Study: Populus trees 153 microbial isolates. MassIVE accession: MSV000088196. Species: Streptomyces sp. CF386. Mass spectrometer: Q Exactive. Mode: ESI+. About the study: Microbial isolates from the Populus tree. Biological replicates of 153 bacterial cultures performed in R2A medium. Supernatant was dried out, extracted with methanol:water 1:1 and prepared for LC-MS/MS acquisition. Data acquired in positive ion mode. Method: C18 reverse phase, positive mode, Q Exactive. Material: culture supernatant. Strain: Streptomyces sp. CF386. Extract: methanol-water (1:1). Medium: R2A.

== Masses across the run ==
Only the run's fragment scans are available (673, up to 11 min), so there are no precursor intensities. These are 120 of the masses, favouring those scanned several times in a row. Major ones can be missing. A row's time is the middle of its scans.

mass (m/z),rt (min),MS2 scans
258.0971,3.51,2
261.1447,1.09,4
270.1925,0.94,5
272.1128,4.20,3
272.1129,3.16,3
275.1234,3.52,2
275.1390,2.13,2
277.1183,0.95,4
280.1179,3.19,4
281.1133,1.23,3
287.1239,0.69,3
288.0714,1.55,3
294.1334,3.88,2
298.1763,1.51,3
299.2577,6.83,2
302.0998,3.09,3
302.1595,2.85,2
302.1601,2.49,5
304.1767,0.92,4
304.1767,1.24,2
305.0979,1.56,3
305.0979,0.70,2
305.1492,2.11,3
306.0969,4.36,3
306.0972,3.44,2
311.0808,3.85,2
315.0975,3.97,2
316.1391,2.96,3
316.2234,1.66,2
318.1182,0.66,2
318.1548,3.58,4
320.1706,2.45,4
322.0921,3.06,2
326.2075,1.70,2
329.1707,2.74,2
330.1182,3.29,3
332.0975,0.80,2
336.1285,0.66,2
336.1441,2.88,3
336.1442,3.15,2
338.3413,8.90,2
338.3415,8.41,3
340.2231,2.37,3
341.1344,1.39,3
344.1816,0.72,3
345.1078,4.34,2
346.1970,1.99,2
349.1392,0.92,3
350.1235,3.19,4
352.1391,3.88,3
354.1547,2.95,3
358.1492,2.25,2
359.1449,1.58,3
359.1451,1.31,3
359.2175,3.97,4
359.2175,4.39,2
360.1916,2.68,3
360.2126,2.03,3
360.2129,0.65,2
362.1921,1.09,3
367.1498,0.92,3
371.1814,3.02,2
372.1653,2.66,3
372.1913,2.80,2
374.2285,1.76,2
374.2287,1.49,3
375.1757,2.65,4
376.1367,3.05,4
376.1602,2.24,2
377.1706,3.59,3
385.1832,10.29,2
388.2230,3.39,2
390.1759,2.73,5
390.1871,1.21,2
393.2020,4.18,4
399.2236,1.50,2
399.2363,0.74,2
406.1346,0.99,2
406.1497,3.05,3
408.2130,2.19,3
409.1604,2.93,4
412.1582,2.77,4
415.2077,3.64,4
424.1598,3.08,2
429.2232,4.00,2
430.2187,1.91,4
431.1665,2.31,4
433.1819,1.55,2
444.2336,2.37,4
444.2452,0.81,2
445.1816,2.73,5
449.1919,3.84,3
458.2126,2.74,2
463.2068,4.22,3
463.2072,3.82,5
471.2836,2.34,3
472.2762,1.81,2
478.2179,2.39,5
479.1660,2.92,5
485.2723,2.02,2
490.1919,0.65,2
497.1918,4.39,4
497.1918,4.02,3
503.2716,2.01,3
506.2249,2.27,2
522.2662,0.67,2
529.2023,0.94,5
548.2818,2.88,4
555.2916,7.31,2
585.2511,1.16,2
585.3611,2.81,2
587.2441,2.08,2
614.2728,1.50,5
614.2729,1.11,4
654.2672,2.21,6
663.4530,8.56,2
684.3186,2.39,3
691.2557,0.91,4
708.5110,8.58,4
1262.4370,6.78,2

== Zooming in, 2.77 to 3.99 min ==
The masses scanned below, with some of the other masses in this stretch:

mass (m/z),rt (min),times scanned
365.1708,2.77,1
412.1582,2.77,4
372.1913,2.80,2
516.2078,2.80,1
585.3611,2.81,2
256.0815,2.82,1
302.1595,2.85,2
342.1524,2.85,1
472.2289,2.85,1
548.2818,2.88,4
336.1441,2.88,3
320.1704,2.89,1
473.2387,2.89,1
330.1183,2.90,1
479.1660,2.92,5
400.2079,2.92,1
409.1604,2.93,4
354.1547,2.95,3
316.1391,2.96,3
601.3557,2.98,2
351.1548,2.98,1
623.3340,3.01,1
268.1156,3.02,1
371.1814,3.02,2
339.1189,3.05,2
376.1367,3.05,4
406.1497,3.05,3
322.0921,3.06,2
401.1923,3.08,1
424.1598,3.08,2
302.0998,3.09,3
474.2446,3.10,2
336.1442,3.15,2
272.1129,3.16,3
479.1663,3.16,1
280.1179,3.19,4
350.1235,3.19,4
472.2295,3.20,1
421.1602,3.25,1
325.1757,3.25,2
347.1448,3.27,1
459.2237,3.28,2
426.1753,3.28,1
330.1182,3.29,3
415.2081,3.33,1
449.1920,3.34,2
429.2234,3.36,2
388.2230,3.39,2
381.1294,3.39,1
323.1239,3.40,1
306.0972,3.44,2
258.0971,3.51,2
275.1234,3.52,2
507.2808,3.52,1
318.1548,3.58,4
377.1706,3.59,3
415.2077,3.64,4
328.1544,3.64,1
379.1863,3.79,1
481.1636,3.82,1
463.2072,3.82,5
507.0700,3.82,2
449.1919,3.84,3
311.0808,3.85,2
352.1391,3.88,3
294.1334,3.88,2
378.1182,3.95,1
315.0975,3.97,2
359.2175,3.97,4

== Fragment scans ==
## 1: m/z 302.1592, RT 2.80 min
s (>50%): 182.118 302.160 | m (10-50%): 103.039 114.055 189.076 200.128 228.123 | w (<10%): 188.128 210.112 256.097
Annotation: Ion formula C14H24NO6+; adduct and structure open.
Assigned peaks: 302.160 = C14H24NO6+ precursor | 228.123 = C11H18NO4+ | 210.112 = C11H16NO3+ | 200.128 = C10H18NO3+ | 189.076 = C8H13O5+ | 188.128 = C9H18NO3+ | 182.118 = C10H16NO2+ | 114.055 = C5H8NO2+ | 103.039 = C4H7O3+

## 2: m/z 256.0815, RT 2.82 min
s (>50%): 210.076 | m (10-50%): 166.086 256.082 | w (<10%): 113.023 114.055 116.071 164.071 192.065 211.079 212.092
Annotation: Likely formula C11H13NO6 ([M+H]+, ion C11H14NO6+). Class: Carboxylic acids and derivatives.
Assigned peaks: 256.082 = C11H14NO6+ precursor | 212.092 = C10H14NO4+ | 210.076 = C10H12NO4+ | 166.086 = C9H12NO2+ | 116.071 = C5H10NO2+ | 114.055 = C5H8NO2+

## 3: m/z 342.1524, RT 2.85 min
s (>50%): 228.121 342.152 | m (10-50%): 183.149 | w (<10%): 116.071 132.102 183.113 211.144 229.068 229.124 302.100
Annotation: Likely formula C14H25NO7 ([M+Na]+, ion C14H25NNaO7+). Class: Carboxylic acids and derivatives. This ion alone may not settle the call.
Assigned peaks: 342.152 = C14H25NNaO7+ precursor | 229.068 = C8H14NaO6+ | 228.121 = C9H19NNaO4+ | 132.102 = C6H14NO2+ | 116.071 = C5H10NO2+

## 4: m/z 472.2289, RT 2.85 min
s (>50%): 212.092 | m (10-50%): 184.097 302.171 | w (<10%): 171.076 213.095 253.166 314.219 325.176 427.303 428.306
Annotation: Likely formula C21H33N3O9 ([M+H]+, ion C21H34N3O9+).
Assigned peaks: 325.176 = C16H25N2O5+ | 302.171 = C13H24N3O5+ | 212.092 = C10H14NO4+ | 184.097 = C9H14NO3+ | 171.076 = C7H11N2O3+

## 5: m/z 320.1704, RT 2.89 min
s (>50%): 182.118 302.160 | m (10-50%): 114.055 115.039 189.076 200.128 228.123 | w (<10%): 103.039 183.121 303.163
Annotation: Appears at about the same time as scan 3, and together they fit one molecule, C14H25NO7, as [M+Na]+ there and [M+H]+ here. So this ion is probably C14H26NO7+.
Assigned peaks: 302.160 = C14H24NO6+ | 228.123 = C11H18NO4+ | 200.128 = C10H18NO3+ | 189.076 = C8H13O5+ | 182.118 = C10H16NO2+ | 115.039 = C5H7O3+ | 114.055 = C5H8NO2+ | 103.039 = C4H7O3+

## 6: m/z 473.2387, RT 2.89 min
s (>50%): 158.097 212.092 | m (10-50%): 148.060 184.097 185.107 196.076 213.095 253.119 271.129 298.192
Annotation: Likely formula C24H32N4O6 ([M+H]+, ion C24H33N4O6+).
Assigned peaks: 298.192 = C18H24N3O+ | 271.129 = C12H19N2O5+ | 253.119 = C12H17N2O4+ | 212.092 = C10H14NO4+ | 196.076 = C13H10NO+ | 185.107 = C12H13N2+ | 184.097 = C9H14NO3+ | 158.097 = C11H12N+ | 148.060 = C5H10NO4+

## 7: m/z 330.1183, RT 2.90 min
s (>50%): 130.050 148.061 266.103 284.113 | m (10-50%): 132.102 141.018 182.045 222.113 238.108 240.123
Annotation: Likely formula C14H19NO8 ([M+H]+, ion C14H20NO8+). Class: Carboxylic acids and derivatives.
Assigned peaks: 284.113 = C13H18NO6+ | 266.103 = C13H16NO5+ | 240.123 = C12H18NO4+ | 238.108 = C12H16NO4+ | 222.113 = C12H16NO3+ | 182.045 = C8H8NO4+ | 148.061 = C5H10NO4+ | 141.018 = C6H5O4+ | 132.102 = C6H14NO2+ | 130.050 = C5H8NO3+

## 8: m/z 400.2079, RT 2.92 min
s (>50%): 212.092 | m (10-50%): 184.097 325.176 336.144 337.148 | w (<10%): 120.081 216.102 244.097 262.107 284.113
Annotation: Ion formula probably C18H30N3O7+.
Assigned peaks: 336.144 = C17H22NO6+ | 325.176 = C16H25N2O5+ | 284.113 = C13H18NO6+ | 216.102 = C13H14NO2+ | 212.092 = C10H14NO4+ | 184.097 = C9H14NO3+ | 120.081 = C8H10N+

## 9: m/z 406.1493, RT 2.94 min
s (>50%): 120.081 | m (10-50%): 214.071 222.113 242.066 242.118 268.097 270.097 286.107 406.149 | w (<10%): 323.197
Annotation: Ion formula probably C20H24NO8+.
Assigned peaks: 406.149 = C20H24NO8+ precursor | 286.107 = C16H16NO4+ | 270.097 = C12H16NO6+ | 268.097 = C16H14NO3+ | 242.118 = C15H16NO2+ | 242.066 = C10H12NO6+ | 222.113 = C12H16NO3+ | 214.071 = C9H12NO5+ | 120.081 = C8H10N+

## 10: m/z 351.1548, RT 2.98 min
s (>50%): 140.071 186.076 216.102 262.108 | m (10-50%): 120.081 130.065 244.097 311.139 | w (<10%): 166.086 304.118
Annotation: Likely formula C17H22N2O6 ([M+H]+, ion C17H23N2O6+). Class: Carboxylic acids and derivatives.
Assigned peaks: 304.118 = C16H18NO5+ | 262.108 = C14H16NO4+ | 244.097 = C14H14NO3+ | 216.102 = C13H14NO2+ | 186.076 = C8H12NO4+ | 166.086 = C9H12NO2+ | 140.071 = C7H10NO2+ | 130.065 = C9H8N+ | 120.081 = C8H10N+

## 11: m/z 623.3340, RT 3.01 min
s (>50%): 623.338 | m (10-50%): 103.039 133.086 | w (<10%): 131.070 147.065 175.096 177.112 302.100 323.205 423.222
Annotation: Likely formula C27H48N6O9 ([M+Na]+, ion C27H48N6NaO9+). Class: Macrolactams.
Assigned peaks: 623.338 = C27H48N6NaO9+ precursor | 423.222 = C18H32N4NaO6+ | 302.100 = C14H17NNaO5+ | 147.065 = C6H11O4+ | 133.086 = C6H13O3+ | 131.070 = C6H11O3+ | 103.039 = C4H7O3+
Candidates for C27H48N6O9 [M+Na]+, with the chance of each: deferrioxamine E, O=C1CCC(O)=NCCCCCN(O)C(=O)CCC(O)=NCCCCCN(O)C(=O)CCC(O)=NCCCCCN1O (24%) | not listed (76%)

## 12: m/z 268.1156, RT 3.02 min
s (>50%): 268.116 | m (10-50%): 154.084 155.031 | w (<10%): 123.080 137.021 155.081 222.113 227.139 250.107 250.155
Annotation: Likely formula C11H19NO5 ([M+Na]+, ion C11H19NNaO5+). Class: Carboxylic acids and derivatives.
Assigned peaks: 268.116 = C11H19NNaO5+ precursor | 155.031 = C5H8NaO4+ | 154.084 = C6H13NNaO2+ | 137.021 = C5H6NaO3+ | 123.080 = C8H11O+

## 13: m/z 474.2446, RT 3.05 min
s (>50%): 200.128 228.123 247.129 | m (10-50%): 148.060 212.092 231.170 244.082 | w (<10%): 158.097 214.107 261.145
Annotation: Likely formula C21H35N3O9 ([M+H]+, ion C21H36N3O9+).
Assigned peaks: 261.145 = C11H21N2O5+ | 247.129 = C10H19N2O5+ | 244.082 = C10H14NO6+ | 231.170 = C11H23N2O3+ | 228.123 = C11H18NO4+ | 214.107 = C10H16NO4+ | 212.092 = C10H14NO4+ | 200.128 = C10H18NO3+ | 158.097 = C11H12N+ | 148.060 = C5H10NO4+

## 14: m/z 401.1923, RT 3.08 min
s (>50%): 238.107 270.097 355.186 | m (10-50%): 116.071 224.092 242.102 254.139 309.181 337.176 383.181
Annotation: Likely formula C18H28N2O8 ([M+H]+, ion C18H29N2O8+). Class: Carboxylic acids and derivatives.
Assigned peaks: 383.181 = C18H27N2O7+ | 355.186 = C17H27N2O6+ | 337.176 = C17H25N2O5+ | 309.181 = C16H25N2O4+ | 270.097 = C12H16NO6+ | 254.139 = C13H20NO4+ | 242.102 = C11H16NO5+ | 238.107 = C12H16NO4+ | 224.092 = C11H14NO4+ | 116.071 = C5H10NO2+

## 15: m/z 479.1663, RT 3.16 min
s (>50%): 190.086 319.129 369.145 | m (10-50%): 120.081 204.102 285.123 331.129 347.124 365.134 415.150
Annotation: Ion C22H27N2O10+; neutral C22H26N2O10, RDBE 11; structure open.
Assigned peaks: 415.150 = C21H23N2O7+ | 369.145 = C20H21N2O5+ | 365.134 = C17H21N2O7+ | 347.124 = C17H19N2O6+ | 331.129 = C17H19N2O5+ | 319.129 = C16H19N2O5+ | 285.123 = C16H17N2O3+ | 204.102 = C12H14NO2+ | 190.086 = C11H12NO2+ | 120.081 = C8H10N+

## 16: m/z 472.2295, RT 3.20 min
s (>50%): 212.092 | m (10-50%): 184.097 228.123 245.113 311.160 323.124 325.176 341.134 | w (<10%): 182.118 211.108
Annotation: Likely formula C21H33N3O9 ([M+H]+, ion C21H34N3O9+).
Assigned peaks: 341.134 = C15H21N2O7+ | 325.176 = C16H25N2O5+ | 323.124 = C15H19N2O6+ | 311.160 = C15H23N2O5+ | 245.113 = C10H17N2O5+ | 228.123 = C11H18NO4+ | 212.092 = C10H14NO4+ | 211.108 = C10H15N2O3+ | 184.097 = C9H14NO3+ | 182.118 = C10H16NO2+

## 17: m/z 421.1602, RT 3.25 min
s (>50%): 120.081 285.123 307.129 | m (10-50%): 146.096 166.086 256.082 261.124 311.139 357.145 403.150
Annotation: Likely formula C20H24N2O8 ([M+H]+, ion C20H25N2O8+). Class: Carboxylic acids and derivatives.
Assigned peaks: 403.150 = C20H23N2O7+ | 357.145 = C19H21N2O5+ | 311.139 = C18H19N2O3+ | 307.129 = C15H19N2O5+ | 285.123 = C16H17N2O3+ | 261.124 = C14H17N2O3+ | 256.082 = C11H14NO6+ | 166.086 = C9H12NO2+ | 146.096 = C10H12N+ | 120.081 = C8H10N+

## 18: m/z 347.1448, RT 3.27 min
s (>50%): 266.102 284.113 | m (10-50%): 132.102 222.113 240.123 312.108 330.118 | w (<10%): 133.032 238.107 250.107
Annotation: Ion formula C14H23N2O8+; adduct and structure open. Class: Carboxylic acids and derivatives.
Assigned peaks: 330.118 = C14H20NO8+ | 312.108 = C14H18NO7+ | 284.113 = C13H18NO6+ | 266.102 = C13H16NO5+ | 250.107 = C13H16NO4+ | 240.123 = C12H18NO4+ | 238.107 = C12H16NO4+ | 222.113 = C12H16NO3+ | 132.102 = C6H14NO2+

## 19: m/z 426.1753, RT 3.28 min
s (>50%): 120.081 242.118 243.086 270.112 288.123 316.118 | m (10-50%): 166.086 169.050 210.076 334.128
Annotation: Likely formula C20H27NO9 ([M+H]+, ion C20H28NO9+). Class: Carboxylic acids and derivatives.
Assigned peaks: 334.128 = C17H20NO6+ | 316.118 = C17H18NO5+ | 288.123 = C16H18NO4+ | 243.086 = C11H15O6+ | 242.118 = C15H16NO2+ | 210.076 = C10H12NO4+ | 169.050 = C8H9O4+ | 166.086 = C9H12NO2+ | 120.081 = C8H10N+

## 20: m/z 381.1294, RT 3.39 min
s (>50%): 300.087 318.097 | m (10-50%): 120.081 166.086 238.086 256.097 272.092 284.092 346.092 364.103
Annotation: Ion formula C17H21N2O8+; adduct and structure open. Class: Carboxylic acids and derivatives.
Assigned peaks: 364.103 = C17H18NO8+ | 346.092 = C17H16NO7+ | 318.097 = C16H16NO6+ | 300.087 = C16H14NO5+ | 284.092 = C16H14NO4+ | 272.092 = C15H14NO4+ | 256.097 = C15H14NO3+ | 238.086 = C15H12NO2+ | 166.086 = C9H12NO2+ | 120.081 = C8H10N+

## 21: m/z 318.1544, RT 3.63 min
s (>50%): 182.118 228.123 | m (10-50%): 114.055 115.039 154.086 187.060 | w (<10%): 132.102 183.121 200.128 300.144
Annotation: Likely formula C14H23NO7 ([M+H]+, ion C14H24NO7+). Class: Carboxylic acids and derivatives.
Assigned peaks: 300.144 = C14H22NO6+ | 228.123 = C11H18NO4+ | 200.128 = C10H18NO3+ | 187.060 = C8H11O5+ | 182.118 = C10H16NO2+ | 154.086 = C8H12NO2+ | 132.102 = C6H14NO2+ | 115.039 = C5H7O3+ | 114.055 = C5H8NO2+

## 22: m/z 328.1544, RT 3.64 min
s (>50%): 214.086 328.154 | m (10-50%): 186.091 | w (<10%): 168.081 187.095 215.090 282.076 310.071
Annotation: Likely formula C19H21NO4 ([M+H]+, ion C19H22NO4+).
Assigned peaks: 328.154 = C19H22NO4+ precursor | 214.086 = C13H12NO2+ | 186.091 = C12H12NO+

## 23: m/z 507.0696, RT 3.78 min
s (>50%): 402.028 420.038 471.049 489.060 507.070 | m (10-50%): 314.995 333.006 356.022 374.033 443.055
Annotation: Ion formula probably C21H19N2O11S+.
Assigned peaks: 507.070 = C21H19N2O11S+ precursor | 489.060 = C21H17N2O10S+ | 471.049 = C21H15N2O9S+ | 443.055 = C20H15N2O8S+ | 420.038 = C18H14NO9S+ | 402.028 = C18H12NO8S+ | 374.033 = C17H12NO7S+ | 356.022 = C17H10NO6S+ | 333.006 = C15H9O7S+

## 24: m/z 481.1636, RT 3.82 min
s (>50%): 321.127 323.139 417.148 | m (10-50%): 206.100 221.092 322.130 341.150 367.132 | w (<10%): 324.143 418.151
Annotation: Likely formula C22H28N2O8S ([M+H]+, ion C22H29N2O8S+).
Assigned peaks: 417.148 = C21H25N2O5S+ | 367.132 = C17H23N2O5S+ | 341.150 = C19H21N2O4+ | 323.139 = C19H19N2O3+ | 321.127 = C16H21N2O3S+ | 221.092 = C11H13N2O3+ | 206.100 = C12H16NS+

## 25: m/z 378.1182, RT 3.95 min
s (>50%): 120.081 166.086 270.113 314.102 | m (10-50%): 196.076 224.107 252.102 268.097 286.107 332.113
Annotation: Ion formula C18H20NO8+; adduct and structure open. Class: Carboxylic acids and derivatives.
Assigned peaks: 332.113 = C17H18NO6+ | 314.102 = C17H16NO5+ | 286.107 = C16H16NO4+ | 270.113 = C16H16NO3+ | 268.097 = C16H14NO3+ | 252.102 = C16H14NO2+ | 224.107 = C15H14NO+ | 196.076 = C13H10NO+ | 166.086 = C9H12NO2+ | 120.081 = C8H10N+

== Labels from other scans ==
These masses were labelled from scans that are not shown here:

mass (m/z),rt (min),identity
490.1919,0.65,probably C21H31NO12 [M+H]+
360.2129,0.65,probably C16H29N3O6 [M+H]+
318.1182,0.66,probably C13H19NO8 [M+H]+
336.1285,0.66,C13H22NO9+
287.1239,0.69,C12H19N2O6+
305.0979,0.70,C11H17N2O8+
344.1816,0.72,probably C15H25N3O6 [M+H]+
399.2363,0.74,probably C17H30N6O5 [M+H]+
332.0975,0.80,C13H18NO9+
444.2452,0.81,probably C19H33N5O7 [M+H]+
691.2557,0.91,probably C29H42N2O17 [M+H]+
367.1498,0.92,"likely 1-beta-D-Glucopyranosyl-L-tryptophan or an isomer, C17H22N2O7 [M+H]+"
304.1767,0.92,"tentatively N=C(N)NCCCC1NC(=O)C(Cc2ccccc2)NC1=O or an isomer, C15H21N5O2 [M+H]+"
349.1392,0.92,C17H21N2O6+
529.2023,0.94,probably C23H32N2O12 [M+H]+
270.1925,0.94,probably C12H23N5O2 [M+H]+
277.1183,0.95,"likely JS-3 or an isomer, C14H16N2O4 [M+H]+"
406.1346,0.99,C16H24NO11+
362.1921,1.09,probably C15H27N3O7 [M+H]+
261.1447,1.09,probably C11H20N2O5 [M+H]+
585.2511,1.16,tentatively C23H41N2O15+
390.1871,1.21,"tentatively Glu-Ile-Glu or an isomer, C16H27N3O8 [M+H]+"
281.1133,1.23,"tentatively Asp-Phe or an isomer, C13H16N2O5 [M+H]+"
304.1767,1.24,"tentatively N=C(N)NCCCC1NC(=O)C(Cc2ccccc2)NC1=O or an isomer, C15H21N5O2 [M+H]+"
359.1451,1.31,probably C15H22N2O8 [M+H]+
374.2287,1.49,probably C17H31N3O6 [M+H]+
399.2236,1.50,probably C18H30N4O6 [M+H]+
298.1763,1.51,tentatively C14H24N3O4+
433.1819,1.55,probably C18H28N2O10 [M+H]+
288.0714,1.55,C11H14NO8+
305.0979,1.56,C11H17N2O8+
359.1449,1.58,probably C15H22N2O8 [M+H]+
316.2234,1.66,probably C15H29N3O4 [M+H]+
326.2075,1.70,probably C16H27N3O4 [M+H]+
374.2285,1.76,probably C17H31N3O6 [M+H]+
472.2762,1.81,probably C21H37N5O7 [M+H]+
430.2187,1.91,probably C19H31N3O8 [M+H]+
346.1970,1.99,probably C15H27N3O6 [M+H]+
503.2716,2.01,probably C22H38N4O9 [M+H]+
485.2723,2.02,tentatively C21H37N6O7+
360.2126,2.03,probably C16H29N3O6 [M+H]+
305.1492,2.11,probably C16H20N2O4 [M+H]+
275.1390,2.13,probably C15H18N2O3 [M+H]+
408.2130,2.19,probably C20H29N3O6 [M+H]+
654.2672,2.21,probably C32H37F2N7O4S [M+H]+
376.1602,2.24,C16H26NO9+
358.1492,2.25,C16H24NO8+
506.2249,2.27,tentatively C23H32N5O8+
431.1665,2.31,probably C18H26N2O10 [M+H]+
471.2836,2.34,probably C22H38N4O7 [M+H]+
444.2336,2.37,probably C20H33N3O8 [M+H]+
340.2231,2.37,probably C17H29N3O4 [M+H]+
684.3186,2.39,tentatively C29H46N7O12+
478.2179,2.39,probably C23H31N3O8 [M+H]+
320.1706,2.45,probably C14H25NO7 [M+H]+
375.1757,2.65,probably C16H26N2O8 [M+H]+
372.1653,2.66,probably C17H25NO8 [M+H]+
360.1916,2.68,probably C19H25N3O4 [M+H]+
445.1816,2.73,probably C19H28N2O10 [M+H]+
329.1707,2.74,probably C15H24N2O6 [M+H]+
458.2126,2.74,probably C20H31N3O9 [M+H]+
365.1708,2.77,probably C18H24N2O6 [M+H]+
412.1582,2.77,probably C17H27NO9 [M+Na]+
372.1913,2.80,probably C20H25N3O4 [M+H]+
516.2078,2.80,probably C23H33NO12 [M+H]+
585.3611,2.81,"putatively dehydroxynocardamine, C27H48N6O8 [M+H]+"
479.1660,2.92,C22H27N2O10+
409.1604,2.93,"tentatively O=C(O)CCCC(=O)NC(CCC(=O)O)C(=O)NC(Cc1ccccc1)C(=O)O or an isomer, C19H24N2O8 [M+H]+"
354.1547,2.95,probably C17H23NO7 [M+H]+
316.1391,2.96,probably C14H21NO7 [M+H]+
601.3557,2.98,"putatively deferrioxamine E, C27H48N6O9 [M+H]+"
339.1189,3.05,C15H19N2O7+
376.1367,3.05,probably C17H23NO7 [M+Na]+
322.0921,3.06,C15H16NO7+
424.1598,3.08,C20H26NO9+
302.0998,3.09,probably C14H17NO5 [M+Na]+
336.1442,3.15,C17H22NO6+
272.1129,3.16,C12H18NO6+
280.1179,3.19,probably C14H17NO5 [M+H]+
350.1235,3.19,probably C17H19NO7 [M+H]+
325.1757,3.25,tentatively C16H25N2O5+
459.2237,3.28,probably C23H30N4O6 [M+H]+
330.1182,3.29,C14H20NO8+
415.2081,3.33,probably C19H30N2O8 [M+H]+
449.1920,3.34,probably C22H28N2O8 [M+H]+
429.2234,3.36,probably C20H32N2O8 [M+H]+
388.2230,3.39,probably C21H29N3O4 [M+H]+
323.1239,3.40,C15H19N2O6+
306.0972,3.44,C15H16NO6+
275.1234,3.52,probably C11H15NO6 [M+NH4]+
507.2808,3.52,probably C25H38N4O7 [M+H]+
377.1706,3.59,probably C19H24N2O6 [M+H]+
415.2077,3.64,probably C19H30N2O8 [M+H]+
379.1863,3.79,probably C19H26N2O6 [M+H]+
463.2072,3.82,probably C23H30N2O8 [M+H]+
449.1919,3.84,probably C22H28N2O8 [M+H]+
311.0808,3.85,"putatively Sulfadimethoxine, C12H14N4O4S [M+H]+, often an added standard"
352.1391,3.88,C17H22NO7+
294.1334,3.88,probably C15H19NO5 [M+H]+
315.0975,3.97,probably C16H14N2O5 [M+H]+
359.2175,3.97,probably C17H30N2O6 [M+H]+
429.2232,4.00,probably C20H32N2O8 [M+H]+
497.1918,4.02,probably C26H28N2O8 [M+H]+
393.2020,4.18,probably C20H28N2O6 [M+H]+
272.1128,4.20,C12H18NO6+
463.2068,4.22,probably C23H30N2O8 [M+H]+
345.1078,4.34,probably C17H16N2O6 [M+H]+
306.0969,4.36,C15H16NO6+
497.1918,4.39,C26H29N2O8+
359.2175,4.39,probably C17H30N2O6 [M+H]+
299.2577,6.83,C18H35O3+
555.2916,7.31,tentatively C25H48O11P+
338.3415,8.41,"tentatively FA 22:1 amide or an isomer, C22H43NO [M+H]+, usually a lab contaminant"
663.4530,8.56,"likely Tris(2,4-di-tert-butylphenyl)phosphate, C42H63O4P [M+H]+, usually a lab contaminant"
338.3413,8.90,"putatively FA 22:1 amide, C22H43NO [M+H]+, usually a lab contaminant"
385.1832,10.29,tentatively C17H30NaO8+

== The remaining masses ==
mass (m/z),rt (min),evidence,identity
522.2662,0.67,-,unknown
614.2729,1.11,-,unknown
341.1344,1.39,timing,probably [M+H-H2O]+ of the molecule that gives 359.1451 (C15H22N2O8)
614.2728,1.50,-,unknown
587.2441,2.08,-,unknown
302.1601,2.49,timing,probably [M+H-H2O]+ of the molecule that gives 320.1706 (C14H25NO7)
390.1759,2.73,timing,probably [M+H]+ of the molecule that gives 412.1582 (C17H27NO9)
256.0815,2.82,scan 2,probably C11H13NO6 [M+H]+
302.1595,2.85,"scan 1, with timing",probably [M+H-H2O]+ of the molecule that gives 320.1704 (C14H25NO7)
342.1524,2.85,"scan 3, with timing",probably [M+Na]+ of the molecule that gives 320.1704 (C14H25NO7)
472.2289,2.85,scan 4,probably C21H33N3O9 [M+H]+
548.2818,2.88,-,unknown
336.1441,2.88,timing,probably [M+H-H2O]+ of the molecule that gives 354.1547 (C17H23NO7)
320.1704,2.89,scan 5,probably C14H25NO7 [M+H]+
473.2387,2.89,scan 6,probably C24H32N4O6 [M+H]+
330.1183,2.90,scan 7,probably C14H19NO8 [M+H]+
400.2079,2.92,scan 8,tentatively C18H30N3O7+
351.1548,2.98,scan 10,probably C17H22N2O6 [M+H]+
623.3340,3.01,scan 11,probably C27H48N6O9 [M+Na]+
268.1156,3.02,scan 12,probably C11H19NO5 [M+Na]+
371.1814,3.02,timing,probably [M+NH4]+ of the molecule that gives 354.1547 (C17H23NO7)
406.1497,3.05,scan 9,tentatively C20H24NO8+
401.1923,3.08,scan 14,probably C18H28N2O8 [M+H]+
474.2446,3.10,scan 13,probably C21H35N3O9 [M+H]+
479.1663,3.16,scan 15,C22H27N2O10+
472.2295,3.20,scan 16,probably C21H33N3O9 [M+H]+
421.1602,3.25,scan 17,probably C20H24N2O8 [M+H]+
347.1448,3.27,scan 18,C14H23N2O8+
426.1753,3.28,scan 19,probably C20H27NO9 [M+H]+
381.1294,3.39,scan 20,C17H21N2O8+
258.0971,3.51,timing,probably [M+H]+ of the molecule that gives 275.1234 (C11H15NO6)
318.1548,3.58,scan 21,probably C14H23NO7 [M+H]+
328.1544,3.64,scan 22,probably C19H21NO4 [M+H]+
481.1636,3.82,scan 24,probably C22H28N2O8S [M+H]+
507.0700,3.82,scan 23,tentatively C21H19N2O11S+
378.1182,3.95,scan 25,C18H20NO8+
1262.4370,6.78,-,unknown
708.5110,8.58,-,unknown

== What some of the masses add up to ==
- At 1.31 min, 2 masses probably come from one molecule, C15H22N2O8: 359.1451 [M+H]+ and 341.1344 [M+H-H2O]+.
- At 2.45 min, 2 masses probably come from one molecule, C14H25NO7: 320.1706 [M+H]+ and 302.1601 [M+H-H2O]+.
- At 2.77 min, 2 masses probably come from one molecule, C17H27NO9: 412.1582 [M+Na]+ and 390.1759 [M+H]+.
- At 2.89 min, 3 masses probably come from one molecule, C14H25NO7: 320.1704 [M+H]+, 342.1524 [M+Na]+ and 302.1595 [M+H-H2O]+.
- At 2.95 min, 3 masses probably come from one molecule, C17H23NO7: 354.1547 [M+H]+, 371.1814 [M+NH4]+ and 336.1441 [M+H-H2O]+.
- At 3.52 min, 2 masses probably come from one molecule, C11H15NO6: 275.1234 [M+NH4]+ and 258.0971 [M+H]+.